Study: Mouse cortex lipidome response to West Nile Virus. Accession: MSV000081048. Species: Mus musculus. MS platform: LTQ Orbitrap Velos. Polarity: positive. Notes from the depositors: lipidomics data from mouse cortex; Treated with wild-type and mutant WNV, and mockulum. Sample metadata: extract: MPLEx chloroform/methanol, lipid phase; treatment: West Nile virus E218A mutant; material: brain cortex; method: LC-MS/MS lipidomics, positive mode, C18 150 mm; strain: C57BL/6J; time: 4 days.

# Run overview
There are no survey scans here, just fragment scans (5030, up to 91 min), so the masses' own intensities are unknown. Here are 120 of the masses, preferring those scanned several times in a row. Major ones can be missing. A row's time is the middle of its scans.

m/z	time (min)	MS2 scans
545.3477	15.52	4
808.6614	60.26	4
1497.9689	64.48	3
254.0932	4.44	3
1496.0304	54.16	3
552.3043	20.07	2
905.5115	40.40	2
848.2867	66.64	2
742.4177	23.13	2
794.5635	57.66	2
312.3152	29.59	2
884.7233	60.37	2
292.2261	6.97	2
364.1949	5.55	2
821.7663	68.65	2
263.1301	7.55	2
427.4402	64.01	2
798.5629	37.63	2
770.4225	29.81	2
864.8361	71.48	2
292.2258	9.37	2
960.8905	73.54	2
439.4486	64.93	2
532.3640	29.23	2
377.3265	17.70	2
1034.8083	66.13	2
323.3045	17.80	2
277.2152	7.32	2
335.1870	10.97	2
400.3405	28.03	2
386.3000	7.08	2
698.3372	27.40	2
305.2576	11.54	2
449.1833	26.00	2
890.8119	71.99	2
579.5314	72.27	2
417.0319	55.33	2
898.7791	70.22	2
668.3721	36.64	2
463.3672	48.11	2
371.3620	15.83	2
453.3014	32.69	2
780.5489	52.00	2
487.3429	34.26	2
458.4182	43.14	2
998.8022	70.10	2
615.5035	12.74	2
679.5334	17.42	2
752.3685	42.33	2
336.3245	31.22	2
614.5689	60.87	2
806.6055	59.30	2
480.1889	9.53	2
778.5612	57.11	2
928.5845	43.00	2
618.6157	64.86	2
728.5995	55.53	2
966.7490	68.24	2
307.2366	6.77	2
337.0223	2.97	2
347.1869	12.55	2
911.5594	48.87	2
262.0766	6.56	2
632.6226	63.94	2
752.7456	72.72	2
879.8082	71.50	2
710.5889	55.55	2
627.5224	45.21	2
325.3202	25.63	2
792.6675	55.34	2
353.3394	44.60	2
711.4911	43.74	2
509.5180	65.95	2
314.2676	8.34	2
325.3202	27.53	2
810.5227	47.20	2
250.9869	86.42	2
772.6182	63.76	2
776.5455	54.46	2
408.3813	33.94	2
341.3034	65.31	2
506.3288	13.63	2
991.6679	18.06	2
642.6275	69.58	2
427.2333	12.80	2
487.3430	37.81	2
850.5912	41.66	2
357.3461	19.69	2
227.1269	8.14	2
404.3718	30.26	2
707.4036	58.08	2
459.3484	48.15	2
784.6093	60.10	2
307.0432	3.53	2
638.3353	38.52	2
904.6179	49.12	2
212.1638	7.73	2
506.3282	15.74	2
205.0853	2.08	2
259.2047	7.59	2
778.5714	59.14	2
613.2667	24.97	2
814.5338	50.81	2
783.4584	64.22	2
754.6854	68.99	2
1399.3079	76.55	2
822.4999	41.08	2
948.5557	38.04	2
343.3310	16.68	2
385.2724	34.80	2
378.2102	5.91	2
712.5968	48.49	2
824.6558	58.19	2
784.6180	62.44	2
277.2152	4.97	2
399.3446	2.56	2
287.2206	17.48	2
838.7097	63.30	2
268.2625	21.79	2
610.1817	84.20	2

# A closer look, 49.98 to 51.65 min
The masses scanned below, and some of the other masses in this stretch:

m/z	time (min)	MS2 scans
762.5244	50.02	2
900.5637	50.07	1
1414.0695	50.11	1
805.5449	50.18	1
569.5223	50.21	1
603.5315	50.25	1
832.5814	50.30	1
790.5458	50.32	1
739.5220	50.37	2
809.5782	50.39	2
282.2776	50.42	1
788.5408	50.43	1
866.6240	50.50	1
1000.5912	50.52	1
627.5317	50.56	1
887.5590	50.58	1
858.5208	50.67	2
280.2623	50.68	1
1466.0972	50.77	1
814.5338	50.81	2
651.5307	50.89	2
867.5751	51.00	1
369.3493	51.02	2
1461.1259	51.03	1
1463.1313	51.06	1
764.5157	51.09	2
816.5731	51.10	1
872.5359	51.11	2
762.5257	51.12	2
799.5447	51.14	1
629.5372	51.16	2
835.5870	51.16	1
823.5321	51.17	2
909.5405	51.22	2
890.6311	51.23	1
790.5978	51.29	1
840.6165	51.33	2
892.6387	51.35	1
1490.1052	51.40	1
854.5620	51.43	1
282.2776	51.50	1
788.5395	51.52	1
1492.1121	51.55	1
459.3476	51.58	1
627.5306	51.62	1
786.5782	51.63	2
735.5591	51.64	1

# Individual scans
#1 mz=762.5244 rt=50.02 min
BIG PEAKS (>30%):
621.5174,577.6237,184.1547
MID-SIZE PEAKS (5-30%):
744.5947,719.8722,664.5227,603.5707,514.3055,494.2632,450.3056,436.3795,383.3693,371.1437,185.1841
Ion formula C40H77NO10P+; adduct and structure open. A better scan would help confirm this.

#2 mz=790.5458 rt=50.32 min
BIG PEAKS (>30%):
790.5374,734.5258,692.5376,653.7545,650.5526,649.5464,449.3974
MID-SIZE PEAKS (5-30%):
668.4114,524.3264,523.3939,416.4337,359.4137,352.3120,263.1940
Tentative composition C42H79NO10P+. What was isolated is the M+2 isotope of that ion.

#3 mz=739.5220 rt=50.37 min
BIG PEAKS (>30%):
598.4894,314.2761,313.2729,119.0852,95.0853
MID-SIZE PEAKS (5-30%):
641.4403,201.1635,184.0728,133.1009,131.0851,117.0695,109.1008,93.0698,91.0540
Small ions: 133.1009 C10H13+, 131.0851 C10H11+, 119.0852 C9H11+, 117.0695 C9H9+, 109.1008 C8H13+, 95.0853 C7H11+, 93.0698 C7H9+, 91.0540 C7H7+. No formula scored well. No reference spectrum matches.

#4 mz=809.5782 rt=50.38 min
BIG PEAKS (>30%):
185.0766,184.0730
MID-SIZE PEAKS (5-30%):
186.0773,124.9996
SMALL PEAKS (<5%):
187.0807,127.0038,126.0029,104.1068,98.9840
A weak lead: PE 40:6, C45H78NO8P, [M+NH4]+. A better scan would help confirm this.
Peaks:
  m/z 124.9996 C2H6O4P+
  m/z 184.0730 C5H15NO4P+

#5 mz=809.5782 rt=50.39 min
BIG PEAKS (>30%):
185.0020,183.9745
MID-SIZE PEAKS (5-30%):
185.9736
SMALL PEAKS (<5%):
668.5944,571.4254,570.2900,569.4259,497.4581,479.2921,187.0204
Tentative composition C45H82N2O8P+. A better scan would help confirm this.

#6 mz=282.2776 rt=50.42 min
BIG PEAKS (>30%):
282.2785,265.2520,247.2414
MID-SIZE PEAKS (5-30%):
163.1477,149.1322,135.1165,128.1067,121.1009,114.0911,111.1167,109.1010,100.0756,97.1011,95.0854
A weak lead: FA 18:1 amide, C18H35NO, [M+H]+.
Peaks:
  m/z 95.0854 C7H11+
  m/z 97.1011 C7H13+
  m/z 100.0756 C5H10NO+
  m/z 109.1010 C8H13+
  m/z 111.1167 C8H15+
  m/z 114.0911 C6H12NO+
  m/z 121.1009 C9H13+
  m/z 128.1067 C7H14NO+
  m/z 135.1165 C10H15+
  m/z 149.1322 C11H17+
  m/z 247.2414 C18H31+
  m/z 265.2520 C18H33O+
  m/z 282.2785 precursor

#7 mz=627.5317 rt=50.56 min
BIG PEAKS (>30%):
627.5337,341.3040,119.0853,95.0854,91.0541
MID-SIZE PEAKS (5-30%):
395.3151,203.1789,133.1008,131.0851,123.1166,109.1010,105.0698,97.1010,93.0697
Tentative composition C41H71O4+.
Peaks:
  m/z 91.0541 C7H7+
  m/z 93.0697 C7H9+
  m/z 95.0854 C7H11+
  m/z 97.1010 C7H13+
  m/z 105.0698 C8H9+
  m/z 109.1010 C8H13+
  m/z 119.0853 C9H11+
  m/z 123.1166 C9H15+
  m/z 131.0851 C10H11+
  m/z 133.1008 C10H13+
  m/z 203.1789 C15H23+
  m/z 341.3040 C21H41O3+
  m/z 395.3151 C24H43O4+
  m/z 627.5337 precursor

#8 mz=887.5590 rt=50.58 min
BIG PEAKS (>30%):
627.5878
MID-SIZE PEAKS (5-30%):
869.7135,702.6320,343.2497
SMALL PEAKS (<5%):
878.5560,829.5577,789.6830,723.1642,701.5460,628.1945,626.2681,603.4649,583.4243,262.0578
A weak lead: PI 38:4, C47H83O13P, [M+H]+. A better scan would help confirm this.
Peaks:
  m/z 627.5878 C46H75+

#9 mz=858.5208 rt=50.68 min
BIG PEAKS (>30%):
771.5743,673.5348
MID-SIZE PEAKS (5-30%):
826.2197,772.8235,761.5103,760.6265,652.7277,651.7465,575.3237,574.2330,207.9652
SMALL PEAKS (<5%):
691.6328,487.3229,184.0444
Ion C46H78NNaO10P+, likely [M+Na]+ of C46H78NO10P; structure open. Likely class: Glycerophospholipids. A better scan would help confirm this.
Peaks:
  m/z 673.5348 C40H74NaO6+

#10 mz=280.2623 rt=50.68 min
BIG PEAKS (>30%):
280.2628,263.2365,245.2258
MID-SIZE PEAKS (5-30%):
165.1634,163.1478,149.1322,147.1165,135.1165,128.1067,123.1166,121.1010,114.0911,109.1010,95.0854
Likely the lipid FA 18:2 amide (C18H33NO, [M+H]+).
Peaks:
  m/z 95.0854 C7H11+
  m/z 109.1010 C8H13+
  m/z 114.0911 C6H12NO+
  m/z 121.1010 C9H13+
  m/z 123.1166 C9H15+
  m/z 128.1067 C7H14NO+
  m/z 135.1165 C10H15+
  m/z 147.1165 C11H15+
  m/z 149.1322 C11H17+
  m/z 163.1478 C12H19+
  m/z 165.1634 C12H21+
  m/z 245.2258 C18H29+
  m/z 263.2365 C18H31O+
  m/z 280.2628 precursor

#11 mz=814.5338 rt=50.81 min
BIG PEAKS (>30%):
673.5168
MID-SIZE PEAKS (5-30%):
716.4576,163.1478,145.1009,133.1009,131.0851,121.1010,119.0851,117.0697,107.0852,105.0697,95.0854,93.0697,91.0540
Ion formula C47H77NO8P+; adduct and structure open. Likely class: Glycerophospholipids.
Peaks:
  m/z 91.0540 C7H7+
  m/z 93.0697 C7H9+
  m/z 95.0854 C7H11+
  m/z 105.0697 C8H9+
  m/z 107.0852 C8H11+
  m/z 117.0697 C9H9+
  m/z 119.0851 C9H11+
  m/z 121.1010 C9H13+
  m/z 131.0851 C10H11+
  m/z 133.1009 C10H13+
  m/z 145.1009 C11H13+
  m/z 163.1478 C12H19+
  m/z 673.5168 C45H69O4+
  m/z 716.4576 C45H65O5P+•

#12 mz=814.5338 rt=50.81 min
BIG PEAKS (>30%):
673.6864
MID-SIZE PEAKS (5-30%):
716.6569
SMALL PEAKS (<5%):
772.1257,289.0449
Ion formula C47H77NO8P+; adduct and structure open. A better scan would help confirm this. Much of the strong signal is not assigned to this ion.

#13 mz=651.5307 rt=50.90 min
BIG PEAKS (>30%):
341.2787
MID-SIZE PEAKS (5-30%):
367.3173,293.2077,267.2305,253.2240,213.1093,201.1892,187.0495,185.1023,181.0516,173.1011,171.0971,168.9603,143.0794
Ion formula C43H71O4+; adduct and structure open. A better scan would help confirm this. Much of the strong signal is not assigned to this ion.

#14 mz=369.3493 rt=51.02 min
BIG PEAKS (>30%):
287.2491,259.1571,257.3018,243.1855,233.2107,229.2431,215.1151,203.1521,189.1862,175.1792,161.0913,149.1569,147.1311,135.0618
Ion formula C27H45+; adduct and structure open. A better scan would help confirm this. Much of the strong signal is not assigned to this ion.

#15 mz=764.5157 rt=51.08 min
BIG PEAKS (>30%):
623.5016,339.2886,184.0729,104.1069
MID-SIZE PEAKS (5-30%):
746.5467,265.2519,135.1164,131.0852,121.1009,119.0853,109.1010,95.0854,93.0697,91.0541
Ion formula C43H75NO8P+; adduct and structure open. Likely class: Glycerophospholipids.
Peaks:
  m/z 91.0541 C7H7+
  m/z 93.0697 C7H9+
  m/z 95.0854 C7H11+
  m/z 104.1069 C5H14NO+
  m/z 109.1010 C8H13+
  m/z 119.0853 C9H11+
  m/z 121.1009 C9H13+
  m/z 131.0852 C10H11+
  m/z 135.1164 C10H15+
  m/z 184.0729 C5H15NO4P+
  m/z 265.2519 C18H33O+
  m/z 339.2886 C21H39O3+
  m/z 623.5016 C41H67O4+

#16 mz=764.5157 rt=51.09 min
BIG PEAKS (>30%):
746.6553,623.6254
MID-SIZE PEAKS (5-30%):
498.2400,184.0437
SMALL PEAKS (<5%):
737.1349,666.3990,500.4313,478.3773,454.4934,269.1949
Ion formula C43H75NO8P+; adduct and structure open. A better scan would help confirm this. Much of the strong signal is not assigned to this ion.

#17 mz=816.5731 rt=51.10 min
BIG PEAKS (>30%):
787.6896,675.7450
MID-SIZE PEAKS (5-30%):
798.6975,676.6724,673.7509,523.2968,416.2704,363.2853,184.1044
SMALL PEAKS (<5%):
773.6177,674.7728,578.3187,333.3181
Tentative composition C44H83NO10P+. A better scan would help confirm this. Much of the strong signal is not assigned to this ion.

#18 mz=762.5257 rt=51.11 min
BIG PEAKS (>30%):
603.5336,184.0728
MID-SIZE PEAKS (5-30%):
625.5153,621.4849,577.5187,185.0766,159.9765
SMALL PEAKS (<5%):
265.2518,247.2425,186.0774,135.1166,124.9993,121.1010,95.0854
Ion C40H77NO10P+, likely [M+H]+ of C40H76NO10P; structure open. Likely class: Glycerophospholipids.
Peaks:
  m/z 184.0728 C5H15NO4P+
  m/z 265.2518 C18H33O+
  m/z 577.5187 C37H69O4+
  m/z 603.5336 C39H71O4+
  m/z 621.4849 C34H70O7P+
  m/z 625.5153 C34H74O7P+

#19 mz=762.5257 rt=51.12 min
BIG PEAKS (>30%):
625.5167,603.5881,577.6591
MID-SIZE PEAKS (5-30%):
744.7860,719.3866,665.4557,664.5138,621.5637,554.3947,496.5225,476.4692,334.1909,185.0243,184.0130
Ion formula C40H77NO10P+; adduct and structure open. A better scan would help confirm this.

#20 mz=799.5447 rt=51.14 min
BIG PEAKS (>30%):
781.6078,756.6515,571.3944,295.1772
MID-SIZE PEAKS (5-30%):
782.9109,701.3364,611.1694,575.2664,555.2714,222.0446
Tentative composition C44H80O10P+. This ion alone may not settle the call.

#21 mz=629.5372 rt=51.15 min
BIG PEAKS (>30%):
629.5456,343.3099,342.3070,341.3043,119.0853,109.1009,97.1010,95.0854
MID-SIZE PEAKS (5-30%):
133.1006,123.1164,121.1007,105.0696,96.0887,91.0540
Small ions: 133.1006 C10H13+, 123.1164 C9H15+, 121.1007 C9H13+, 119.0853 C9H11+, 109.1009 C8H13+, 105.0696 C8H9+, 97.1010 C7H13+, 95.0854 C7H11+, 91.0540 C7H7+. No formula scored well. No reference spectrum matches.

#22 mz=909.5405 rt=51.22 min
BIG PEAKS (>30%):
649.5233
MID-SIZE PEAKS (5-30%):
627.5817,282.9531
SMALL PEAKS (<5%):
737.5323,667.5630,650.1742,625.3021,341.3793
Likely the lipid PI 38:4 (C47H83O13P, [M+Na]+).
Peaks:
  m/z 649.5233 C36H73O9+

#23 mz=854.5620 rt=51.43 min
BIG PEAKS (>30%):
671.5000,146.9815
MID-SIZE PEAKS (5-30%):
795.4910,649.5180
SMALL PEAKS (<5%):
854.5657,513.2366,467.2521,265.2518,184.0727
Ion C48H82NNaO8P+, likely [M+Na]+ of C48H82NO8P; structure open. Likely class: Glycerophospholipids.
Peaks:
  m/z 146.9815 C2H5NaO4P+
  m/z 795.4910 C45H73NaO8P+
  m/z 854.5657 precursor

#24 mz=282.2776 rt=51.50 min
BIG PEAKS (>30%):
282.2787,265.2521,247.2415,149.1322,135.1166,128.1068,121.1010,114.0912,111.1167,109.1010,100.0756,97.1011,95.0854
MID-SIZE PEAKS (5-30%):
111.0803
A weak lead: FA 18:1 amide, C18H35NO, [M+H]+.
Peaks:
  m/z 95.0854 C7H11+
  m/z 97.1011 C7H13+
  m/z 100.0756 C5H10NO+
  m/z 109.1010 C8H13+
  m/z 111.0803 C7H11O+
  m/z 111.1167 C8H15+
  m/z 114.0912 C6H12NO+
  m/z 121.1010 C9H13+
  m/z 128.1068 C7H14NO+
  m/z 135.1166 C10H15+
  m/z 149.1322 C11H17+
  m/z 247.2415 C18H31+
  m/z 265.2521 C18H33O+
  m/z 282.2787 precursor

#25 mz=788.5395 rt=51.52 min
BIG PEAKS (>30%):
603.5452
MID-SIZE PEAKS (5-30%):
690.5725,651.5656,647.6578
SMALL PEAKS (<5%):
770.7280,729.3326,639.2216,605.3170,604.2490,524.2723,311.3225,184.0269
Tentative composition C42H79NO10P+. Likely class: Glycerophospholipids.
Peaks:
  m/z 603.5452 C36H76O4P+

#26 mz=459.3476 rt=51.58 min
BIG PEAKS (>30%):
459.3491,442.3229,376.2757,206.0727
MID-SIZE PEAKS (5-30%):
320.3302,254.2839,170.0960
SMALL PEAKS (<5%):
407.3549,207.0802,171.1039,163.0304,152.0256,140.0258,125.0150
Tentative composition C29H48ClN2+.
Peaks:
  m/z 170.0960 C12H12N+
  m/z 206.0727 C12H13ClN+
  m/z 254.2839 C17H36N+
  m/z 320.3302 C22H42N+
  m/z 376.2757 C24H39ClN+
  m/z 442.3229 C29H45ClN+
  m/z 459.3491 precursor

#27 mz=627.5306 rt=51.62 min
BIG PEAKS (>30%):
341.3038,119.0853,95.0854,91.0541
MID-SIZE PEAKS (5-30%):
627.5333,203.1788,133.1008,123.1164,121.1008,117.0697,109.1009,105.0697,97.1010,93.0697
Tentative composition C41H71O4+.
Peaks:
  m/z 91.0541 C7H7+
  m/z 93.0697 C7H9+
  m/z 95.0854 C7H11+
  m/z 97.1010 C7H13+
  m/z 105.0697 C8H9+
  m/z 109.1009 C8H13+
  m/z 117.0697 C9H9+
  m/z 119.0853 C9H11+
  m/z 121.1008 C9H13+
  m/z 123.1164 C9H15+
  m/z 133.1008 C10H13+
  m/z 203.1788 C15H23+
  m/z 341.3038 C21H41O3+
  m/z 627.5333 precursor

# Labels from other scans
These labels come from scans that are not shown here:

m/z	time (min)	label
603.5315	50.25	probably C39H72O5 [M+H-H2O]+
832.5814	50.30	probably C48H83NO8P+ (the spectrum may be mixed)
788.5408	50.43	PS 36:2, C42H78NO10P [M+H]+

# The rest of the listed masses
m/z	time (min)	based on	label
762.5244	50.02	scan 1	probably C40H77NO10P+
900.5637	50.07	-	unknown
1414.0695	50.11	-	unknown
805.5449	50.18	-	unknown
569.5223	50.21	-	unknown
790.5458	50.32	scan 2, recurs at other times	perhaps an isotope peak of C42H79NO10P+ (perhaps background, or a peak's tail)
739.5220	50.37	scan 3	unknown
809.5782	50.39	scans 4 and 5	tentatively PE 40:6, C45H78NO8P [M+NH4]+
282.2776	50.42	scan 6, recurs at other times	tentatively FA 18:1 amide, C18H35NO [M+H]+, usually a lab contaminant (perhaps background, or a peak's tail)
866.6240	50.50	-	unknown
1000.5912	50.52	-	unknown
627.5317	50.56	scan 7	tentatively C41H71O4+
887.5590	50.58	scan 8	tentatively PI 38:4, C47H83O13P [M+H]+
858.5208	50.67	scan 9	probably C46H78NO10P [M+Na]+
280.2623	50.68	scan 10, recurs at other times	likely FA 18:2 amide, C18H33NO [M+H]+ (perhaps background, or a peak's tail)
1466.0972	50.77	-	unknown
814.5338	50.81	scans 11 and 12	C47H77NO8P+
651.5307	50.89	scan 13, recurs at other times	probably C43H71O4+ (the spectrum may be mixed) (perhaps background, or a peak's tail)
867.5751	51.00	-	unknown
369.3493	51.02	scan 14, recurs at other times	probably C27H45+ (the spectrum may be mixed) (perhaps background, or a peak's tail)
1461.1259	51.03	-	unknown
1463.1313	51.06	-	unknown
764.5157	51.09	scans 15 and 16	C43H75NO8P+
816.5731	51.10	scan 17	tentatively C44H83NO10P+ (the spectrum may be mixed)
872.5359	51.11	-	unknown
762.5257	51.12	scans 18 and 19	probably C40H76NO10P [M+H]+
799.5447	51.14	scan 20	tentatively C44H80O10P+
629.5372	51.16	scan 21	unknown
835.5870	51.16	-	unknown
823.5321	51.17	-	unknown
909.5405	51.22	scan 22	likely PI 38:4, C47H83O13P [M+Na]+
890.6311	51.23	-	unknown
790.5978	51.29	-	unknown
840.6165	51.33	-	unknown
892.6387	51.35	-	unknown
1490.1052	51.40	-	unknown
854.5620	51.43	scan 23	probably C48H82NO8P [M+Na]+
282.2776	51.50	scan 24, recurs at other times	tentatively FA 18:1 amide, C18H35NO [M+H]+, usually a lab contaminant (perhaps background, or a peak's tail)
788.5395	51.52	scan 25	tentatively C42H79NO10P+
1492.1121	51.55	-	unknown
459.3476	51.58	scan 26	tentatively C29H48ClN2+
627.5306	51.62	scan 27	tentatively C41H71O4+
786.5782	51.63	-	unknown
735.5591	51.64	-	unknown